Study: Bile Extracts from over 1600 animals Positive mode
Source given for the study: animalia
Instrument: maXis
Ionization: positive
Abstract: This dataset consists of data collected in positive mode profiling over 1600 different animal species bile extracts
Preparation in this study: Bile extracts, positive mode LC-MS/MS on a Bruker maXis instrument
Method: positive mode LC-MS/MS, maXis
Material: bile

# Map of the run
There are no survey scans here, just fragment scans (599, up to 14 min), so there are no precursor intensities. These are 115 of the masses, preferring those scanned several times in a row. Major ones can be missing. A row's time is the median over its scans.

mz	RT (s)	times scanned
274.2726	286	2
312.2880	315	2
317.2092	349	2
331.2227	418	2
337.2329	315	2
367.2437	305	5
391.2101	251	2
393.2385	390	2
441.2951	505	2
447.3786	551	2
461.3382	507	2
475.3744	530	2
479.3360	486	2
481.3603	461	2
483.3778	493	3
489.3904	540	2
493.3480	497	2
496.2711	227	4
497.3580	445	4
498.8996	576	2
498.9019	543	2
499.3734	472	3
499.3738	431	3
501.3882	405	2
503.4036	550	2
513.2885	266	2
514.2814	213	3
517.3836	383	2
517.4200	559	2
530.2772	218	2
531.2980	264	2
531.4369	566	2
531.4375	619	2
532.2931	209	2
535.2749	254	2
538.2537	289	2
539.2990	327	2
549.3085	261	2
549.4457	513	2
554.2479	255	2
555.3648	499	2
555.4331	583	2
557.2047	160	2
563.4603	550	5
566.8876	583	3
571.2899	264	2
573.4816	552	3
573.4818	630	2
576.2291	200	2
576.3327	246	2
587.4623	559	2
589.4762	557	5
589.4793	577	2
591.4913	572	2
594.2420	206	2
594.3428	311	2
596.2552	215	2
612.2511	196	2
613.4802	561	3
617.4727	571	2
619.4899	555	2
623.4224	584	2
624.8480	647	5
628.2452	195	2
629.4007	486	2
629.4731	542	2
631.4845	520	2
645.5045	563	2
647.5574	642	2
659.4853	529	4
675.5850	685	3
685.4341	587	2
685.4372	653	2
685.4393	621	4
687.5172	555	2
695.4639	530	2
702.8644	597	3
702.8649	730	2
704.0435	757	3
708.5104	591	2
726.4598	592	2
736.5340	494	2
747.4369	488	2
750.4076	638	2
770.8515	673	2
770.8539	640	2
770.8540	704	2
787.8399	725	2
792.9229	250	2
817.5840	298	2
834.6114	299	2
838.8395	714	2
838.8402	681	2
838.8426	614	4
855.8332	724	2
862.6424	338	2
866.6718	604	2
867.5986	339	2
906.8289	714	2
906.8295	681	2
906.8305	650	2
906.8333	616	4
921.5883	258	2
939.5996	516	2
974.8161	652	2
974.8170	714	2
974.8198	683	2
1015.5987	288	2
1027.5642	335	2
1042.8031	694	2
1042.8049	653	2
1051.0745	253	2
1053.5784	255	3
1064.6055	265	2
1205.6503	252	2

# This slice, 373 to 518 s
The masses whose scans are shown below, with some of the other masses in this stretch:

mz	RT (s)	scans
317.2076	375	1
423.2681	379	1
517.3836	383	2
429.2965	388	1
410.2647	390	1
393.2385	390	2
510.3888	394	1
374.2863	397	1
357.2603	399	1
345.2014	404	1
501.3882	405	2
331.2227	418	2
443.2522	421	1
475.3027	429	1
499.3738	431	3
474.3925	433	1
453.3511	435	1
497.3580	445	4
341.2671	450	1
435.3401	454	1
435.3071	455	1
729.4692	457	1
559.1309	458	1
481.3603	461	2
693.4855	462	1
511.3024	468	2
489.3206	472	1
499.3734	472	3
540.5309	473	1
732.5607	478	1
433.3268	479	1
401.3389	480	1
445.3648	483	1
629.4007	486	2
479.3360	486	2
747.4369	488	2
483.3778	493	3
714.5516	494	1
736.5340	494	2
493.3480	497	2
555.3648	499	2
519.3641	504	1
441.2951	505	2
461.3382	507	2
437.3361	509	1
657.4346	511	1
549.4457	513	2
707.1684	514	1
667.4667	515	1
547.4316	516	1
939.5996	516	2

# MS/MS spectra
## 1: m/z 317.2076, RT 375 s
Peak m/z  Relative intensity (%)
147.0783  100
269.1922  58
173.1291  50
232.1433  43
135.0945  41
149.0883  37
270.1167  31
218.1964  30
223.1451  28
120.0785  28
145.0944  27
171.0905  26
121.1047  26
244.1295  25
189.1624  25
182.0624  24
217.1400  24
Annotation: Ion formula probably C20H29O3+. A better scan would help confirm this.

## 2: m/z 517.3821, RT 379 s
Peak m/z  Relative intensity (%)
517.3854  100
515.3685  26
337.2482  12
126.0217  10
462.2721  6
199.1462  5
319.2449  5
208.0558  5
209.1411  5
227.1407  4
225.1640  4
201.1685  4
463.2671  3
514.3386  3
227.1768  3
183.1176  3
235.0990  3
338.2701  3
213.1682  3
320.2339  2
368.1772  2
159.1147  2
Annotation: No confident match or formula.

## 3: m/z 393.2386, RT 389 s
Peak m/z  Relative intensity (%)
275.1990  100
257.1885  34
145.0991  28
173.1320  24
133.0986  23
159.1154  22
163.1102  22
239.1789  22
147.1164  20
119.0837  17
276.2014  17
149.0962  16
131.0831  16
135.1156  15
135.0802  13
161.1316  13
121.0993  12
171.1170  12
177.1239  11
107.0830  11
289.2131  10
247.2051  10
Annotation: Candidate ion formulas, none certain: C21H33N2O5+ 0.11.

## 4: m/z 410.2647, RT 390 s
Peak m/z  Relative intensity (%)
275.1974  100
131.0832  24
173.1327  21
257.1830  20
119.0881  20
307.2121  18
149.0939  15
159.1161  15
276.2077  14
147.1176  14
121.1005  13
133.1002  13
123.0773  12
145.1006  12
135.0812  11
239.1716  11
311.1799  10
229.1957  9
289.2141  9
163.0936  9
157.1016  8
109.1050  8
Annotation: Candidate ion formulas, none certain: C21H36N3O5+ 0.15.

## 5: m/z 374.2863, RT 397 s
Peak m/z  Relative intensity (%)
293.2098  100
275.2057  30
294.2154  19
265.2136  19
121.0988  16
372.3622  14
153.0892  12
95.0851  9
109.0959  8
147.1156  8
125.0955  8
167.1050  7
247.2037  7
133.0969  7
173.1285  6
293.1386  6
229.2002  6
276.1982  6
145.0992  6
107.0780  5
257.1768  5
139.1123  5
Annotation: Candidate ion formulas, none certain: C20H40NO5+ 0.18.

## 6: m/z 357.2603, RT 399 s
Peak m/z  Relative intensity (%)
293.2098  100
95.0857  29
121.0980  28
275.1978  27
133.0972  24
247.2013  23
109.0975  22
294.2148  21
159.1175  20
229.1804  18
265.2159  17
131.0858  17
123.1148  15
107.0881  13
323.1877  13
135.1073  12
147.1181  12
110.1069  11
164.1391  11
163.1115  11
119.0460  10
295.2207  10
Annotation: Not annotated.

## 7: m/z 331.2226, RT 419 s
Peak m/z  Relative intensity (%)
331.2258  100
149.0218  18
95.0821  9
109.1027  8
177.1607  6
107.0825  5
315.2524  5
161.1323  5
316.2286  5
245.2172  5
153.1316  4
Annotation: Tentatively the lipid FA 19:3;O (C19H32O3, [M+Na]+). This ion alone may not settle the call. Estimated probability 0.52.
Peak assignments: 109.1027 C8H13+; 161.1323 C12H17+; 331.2258 C19H32NaO3+ precursor

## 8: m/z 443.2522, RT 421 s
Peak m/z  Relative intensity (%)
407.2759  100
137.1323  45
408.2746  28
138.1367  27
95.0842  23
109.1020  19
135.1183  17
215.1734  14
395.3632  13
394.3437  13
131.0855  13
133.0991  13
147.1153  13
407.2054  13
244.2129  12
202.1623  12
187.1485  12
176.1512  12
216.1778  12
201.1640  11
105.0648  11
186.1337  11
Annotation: Neutral losses: HCl to 407.2759. Small ions: 135.1183 C10H15+, 109.1020 C8H13+.

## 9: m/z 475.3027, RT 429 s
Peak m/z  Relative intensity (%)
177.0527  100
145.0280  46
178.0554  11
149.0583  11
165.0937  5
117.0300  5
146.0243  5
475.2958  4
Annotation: Tentatively COc1cc(C=CC(=O)OCCCCCCCCC=CCCCCCCCC(=O)O)ccc1O or a related isomer (C28H42O6, [M+H]+). Estimated probability 0.51.
Ranked candidates for C28H42O6 [M+H]+: COc1cc(C=CC(=O)OCCCCCCCCC=CCCCCCCCC(=O)O)ccc1O (0.23); COC(=O)C=CCCCCCCCCCCCCCCOC(=O)C=Cc1ccc(O)c(OC)c1 (0.12); CCCCCCC(CC=CCCCCCCCC(=O)O)OC(=O)C=Cc1ccc(O)c(OC)c1 (0.07); something else (0.58)
Peak assignments: 145.0280 C9H5O2+; 149.0583 C9H9O2+; 177.0527 C10H9O3+

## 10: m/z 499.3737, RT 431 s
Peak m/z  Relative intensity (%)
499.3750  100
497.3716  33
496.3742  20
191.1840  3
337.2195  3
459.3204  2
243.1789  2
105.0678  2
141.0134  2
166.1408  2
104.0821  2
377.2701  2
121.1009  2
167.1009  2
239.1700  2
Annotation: Ion formula probably C32H51O4+. A better scan would help confirm this.

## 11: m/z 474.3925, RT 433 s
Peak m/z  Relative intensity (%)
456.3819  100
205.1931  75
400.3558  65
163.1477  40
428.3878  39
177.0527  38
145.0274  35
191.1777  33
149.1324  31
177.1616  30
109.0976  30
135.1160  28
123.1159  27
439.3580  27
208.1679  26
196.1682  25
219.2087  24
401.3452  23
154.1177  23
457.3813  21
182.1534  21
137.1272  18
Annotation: Ion formula probably C30H52NO3+. The call may need more than this one scan. Estimated probability 0.66.
Peak assignments: 123.1159 C9H15+; 135.1160 C10H15+; 145.0274 C9H5O2+; 149.1324 C11H17+; 163.1477 C12H19+; 177.0527 C10H9O3+; 177.1616 C13H21+; 182.1534 C11H20NO+; 191.1777 C14H23+; 196.1682 C12H22NO+; 205.1931 C15H25+; 208.1679 C13H22NO+; 219.2087 C16H27+; 400.3558 C27H46NO+ loss of C3H6O2; 401.3452 C27H45O2+ loss of C3H7NO; 428.3878 C29H50NO+ loss of CH2O2; 439.3580 C30H47O2+ loss of H2O + NH3; 456.3819 C30H50NO2+ loss of H2O

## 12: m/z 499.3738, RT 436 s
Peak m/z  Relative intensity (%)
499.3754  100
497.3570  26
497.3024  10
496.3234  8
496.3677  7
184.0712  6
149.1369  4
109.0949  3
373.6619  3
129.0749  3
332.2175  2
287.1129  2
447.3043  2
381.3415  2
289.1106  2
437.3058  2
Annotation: Ion formula probably C32H51O4+. A better scan would help confirm this.

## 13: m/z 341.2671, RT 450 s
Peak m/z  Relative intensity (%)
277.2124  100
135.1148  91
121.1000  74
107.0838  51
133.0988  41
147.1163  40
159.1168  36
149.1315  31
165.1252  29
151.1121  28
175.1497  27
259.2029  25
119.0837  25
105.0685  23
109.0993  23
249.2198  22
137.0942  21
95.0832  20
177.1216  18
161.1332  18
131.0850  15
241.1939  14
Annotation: Ion formula probably C20H37O4+. Estimated probability 0.80.
Peak assignments: 105.0685 C8H9+; 107.0838 C8H11+; 109.0993 C8H13+; 119.0837 C9H11+; 121.1000 C9H13+; 131.0850 C10H11+; 135.1148 C10H15+; 137.0942 C9H13O+; 147.1163 C11H15+; 149.1315 C11H17+; 151.1121 C10H15O+; 159.1168 C12H15+; 161.1332 C12H17+; 165.1252 C11H17O+; 175.1497 C13H19+; 241.1939 C18H25+; 249.2198 C17H29O+ loss of C3H8O3; 259.2029 C18H27O+; 277.2124 C18H29O2+

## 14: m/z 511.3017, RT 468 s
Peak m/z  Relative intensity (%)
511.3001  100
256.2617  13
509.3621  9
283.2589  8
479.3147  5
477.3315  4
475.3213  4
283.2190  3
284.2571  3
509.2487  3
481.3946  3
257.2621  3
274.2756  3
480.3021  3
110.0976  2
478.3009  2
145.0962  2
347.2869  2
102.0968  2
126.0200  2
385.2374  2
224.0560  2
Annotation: Ion formula probably C29H44NaO6+. This ion alone may not settle the call.

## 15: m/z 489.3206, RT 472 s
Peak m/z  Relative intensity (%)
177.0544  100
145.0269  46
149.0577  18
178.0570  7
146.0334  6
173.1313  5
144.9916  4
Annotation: Ion formula probably C29H45O6+. Estimated probability 0.72. Likely class: Cinnamic acids and derivatives.
Peak assignments: 145.0269 C9H5O2+; 149.0577 C9H9O2+; 173.1313 C13H17+; 177.0544 C10H9O3+

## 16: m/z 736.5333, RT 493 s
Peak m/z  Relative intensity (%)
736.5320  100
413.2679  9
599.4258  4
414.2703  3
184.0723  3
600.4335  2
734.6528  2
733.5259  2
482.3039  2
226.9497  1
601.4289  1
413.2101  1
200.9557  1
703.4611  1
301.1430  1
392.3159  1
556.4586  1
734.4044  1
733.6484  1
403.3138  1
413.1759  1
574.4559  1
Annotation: Tentatively the lipid PC O-34:6 (C42H74NO7P, [M+H]+). A better scan would help confirm this. Estimated probability 0.57.
Peak assignments: 184.0723 C5H15NO4P+; 392.3159 C24H42NO3+; 413.1759 C20H30O7P+; 413.2101 C21H34O6P+; 482.3039 C26H45NO5P+; 601.4289 C33H62O7P+; 736.5320 C42H75NO7P+ precursor

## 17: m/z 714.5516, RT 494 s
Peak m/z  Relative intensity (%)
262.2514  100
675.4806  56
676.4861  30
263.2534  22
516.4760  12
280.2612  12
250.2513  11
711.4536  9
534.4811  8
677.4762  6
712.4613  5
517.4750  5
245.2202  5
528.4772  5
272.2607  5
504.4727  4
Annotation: C40H76NO9+; most likely C40H75NO9 as [M+H]+. No structure assigned. Estimated probability 0.93. Likely class: Sphingolipids.
Peak assignments: 250.2513 C17H32N+; 262.2514 C18H32N+; 272.2607 C16H34NO2+; 280.2612 C18H34NO+; 504.4727 C33H62NO2+; 516.4760 C34H62NO2+; 517.4750 C38H61+

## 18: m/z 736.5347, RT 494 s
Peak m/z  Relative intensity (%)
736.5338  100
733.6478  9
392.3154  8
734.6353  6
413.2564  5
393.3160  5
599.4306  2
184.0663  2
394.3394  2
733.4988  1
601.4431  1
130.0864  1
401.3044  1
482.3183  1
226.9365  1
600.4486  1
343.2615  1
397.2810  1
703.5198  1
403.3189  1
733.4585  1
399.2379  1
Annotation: Elutes with scan 17, and the two masses fit one molecule, C40H75NO9, as [M+H]+ there and [M+Na]+ here. Going by this scan only: Ion formula probably C42H75NO7P+. A better scan would help confirm this. Estimated probability 0.62.
Peak assignments: 130.0864 C6H12NO2+; 343.2615 C23H35O2+; 392.3154 C24H42NO3+; 394.3394 C21H49NO3P+; 401.3044 C26H41O3+; 403.3189 C26H43O3+; 482.3183 C23H49NO7P+; 600.4486 C37H63NO3P+; 736.5338 C42H75NO7P+ precursor

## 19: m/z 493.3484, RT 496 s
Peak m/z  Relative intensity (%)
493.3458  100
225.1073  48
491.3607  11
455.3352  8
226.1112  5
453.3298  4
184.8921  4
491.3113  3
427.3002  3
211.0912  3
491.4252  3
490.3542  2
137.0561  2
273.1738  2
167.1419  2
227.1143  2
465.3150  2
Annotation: Ion formula probably C27H50NaO6+. Estimated probability 0.65.
Peak assignments: 137.0561 C6H10NaO2+; 211.0912 C9H16NaO4+; 225.1073 C10H18NaO4+; 465.3150 C25H46NaO6+ loss of C2H4; 493.3458 C27H50NaO6+ precursor

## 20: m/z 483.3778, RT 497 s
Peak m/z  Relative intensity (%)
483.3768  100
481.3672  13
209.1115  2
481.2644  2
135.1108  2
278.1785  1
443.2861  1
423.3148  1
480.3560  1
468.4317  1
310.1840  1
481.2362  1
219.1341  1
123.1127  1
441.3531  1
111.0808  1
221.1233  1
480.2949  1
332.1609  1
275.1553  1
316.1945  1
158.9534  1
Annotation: Small ions: 135.1108 C5H15N2O2+. Candidate ion formulas, none certain: C27H51N2O5+ 0.11.

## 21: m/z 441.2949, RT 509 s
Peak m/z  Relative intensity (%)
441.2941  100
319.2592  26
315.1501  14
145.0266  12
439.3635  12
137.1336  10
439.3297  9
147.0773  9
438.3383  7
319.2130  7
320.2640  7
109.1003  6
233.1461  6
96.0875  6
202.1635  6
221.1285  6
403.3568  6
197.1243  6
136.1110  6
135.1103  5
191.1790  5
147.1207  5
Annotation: Ion formula C26H42NaO4+; adduct and structure open. A better scan would help confirm this.

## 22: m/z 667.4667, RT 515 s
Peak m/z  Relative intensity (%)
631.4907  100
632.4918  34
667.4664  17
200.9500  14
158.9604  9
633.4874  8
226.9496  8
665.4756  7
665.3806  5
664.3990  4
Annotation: Ion formula probably C40H68KO5+. This ion alone may not settle the call. Much of the strong signal is not assigned to this ion.

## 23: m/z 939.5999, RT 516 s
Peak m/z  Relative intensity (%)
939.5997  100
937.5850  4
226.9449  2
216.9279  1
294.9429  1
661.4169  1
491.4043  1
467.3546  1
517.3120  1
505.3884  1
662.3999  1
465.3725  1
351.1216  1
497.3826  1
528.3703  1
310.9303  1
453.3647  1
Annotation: Ion formula probably C51H88O13P+. A better scan would help confirm this.

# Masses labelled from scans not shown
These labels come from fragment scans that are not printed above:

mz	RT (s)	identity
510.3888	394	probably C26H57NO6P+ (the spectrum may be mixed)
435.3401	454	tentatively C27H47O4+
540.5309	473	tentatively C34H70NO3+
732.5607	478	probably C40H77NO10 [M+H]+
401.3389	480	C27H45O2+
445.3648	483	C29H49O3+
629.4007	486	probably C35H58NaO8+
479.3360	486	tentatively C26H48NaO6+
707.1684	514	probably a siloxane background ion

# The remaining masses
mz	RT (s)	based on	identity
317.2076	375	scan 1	tentatively C20H29O3+
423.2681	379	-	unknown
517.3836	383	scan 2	unknown
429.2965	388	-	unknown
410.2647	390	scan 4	unknown
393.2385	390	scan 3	unknown
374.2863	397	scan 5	unknown
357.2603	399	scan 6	unknown
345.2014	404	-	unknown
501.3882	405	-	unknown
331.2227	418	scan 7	tentatively FA 19:3;O, C19H32O3 [M+Na]+
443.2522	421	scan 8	unknown
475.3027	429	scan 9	tentatively COc1cc(C=CC(=O)OCCCCCCCCC=CCCCCCCCC(=O)O)ccc1O or an isomer, C28H42O6 [M+H]+
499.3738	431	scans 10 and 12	tentatively C32H51O4+
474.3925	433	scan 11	tentatively C30H52NO3+
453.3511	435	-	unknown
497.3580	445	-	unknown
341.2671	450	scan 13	tentatively C20H37O4+
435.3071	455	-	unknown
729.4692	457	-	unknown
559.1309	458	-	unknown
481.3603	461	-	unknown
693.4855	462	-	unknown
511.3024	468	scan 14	tentatively C29H44NaO6+
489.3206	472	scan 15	tentatively C29H45O6+
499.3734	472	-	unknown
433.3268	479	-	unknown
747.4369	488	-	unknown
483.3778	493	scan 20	unknown
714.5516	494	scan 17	probably C40H75NO9 [M+H]+
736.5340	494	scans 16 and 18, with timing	tentatively PC O-34:6, C42H74NO7P [M+H]+, though it may just be [M+Na]+ of the molecule that gives 714.5516 (C40H75NO9)
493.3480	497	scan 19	tentatively C27H50NaO6+
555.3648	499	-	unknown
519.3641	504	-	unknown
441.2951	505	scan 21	probably C26H42NaO4+
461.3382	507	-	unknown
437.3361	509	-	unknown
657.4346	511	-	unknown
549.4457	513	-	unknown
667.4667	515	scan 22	tentatively C40H68KO5+ (the spectrum may be mixed)
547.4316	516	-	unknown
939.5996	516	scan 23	tentatively C51H88O13P+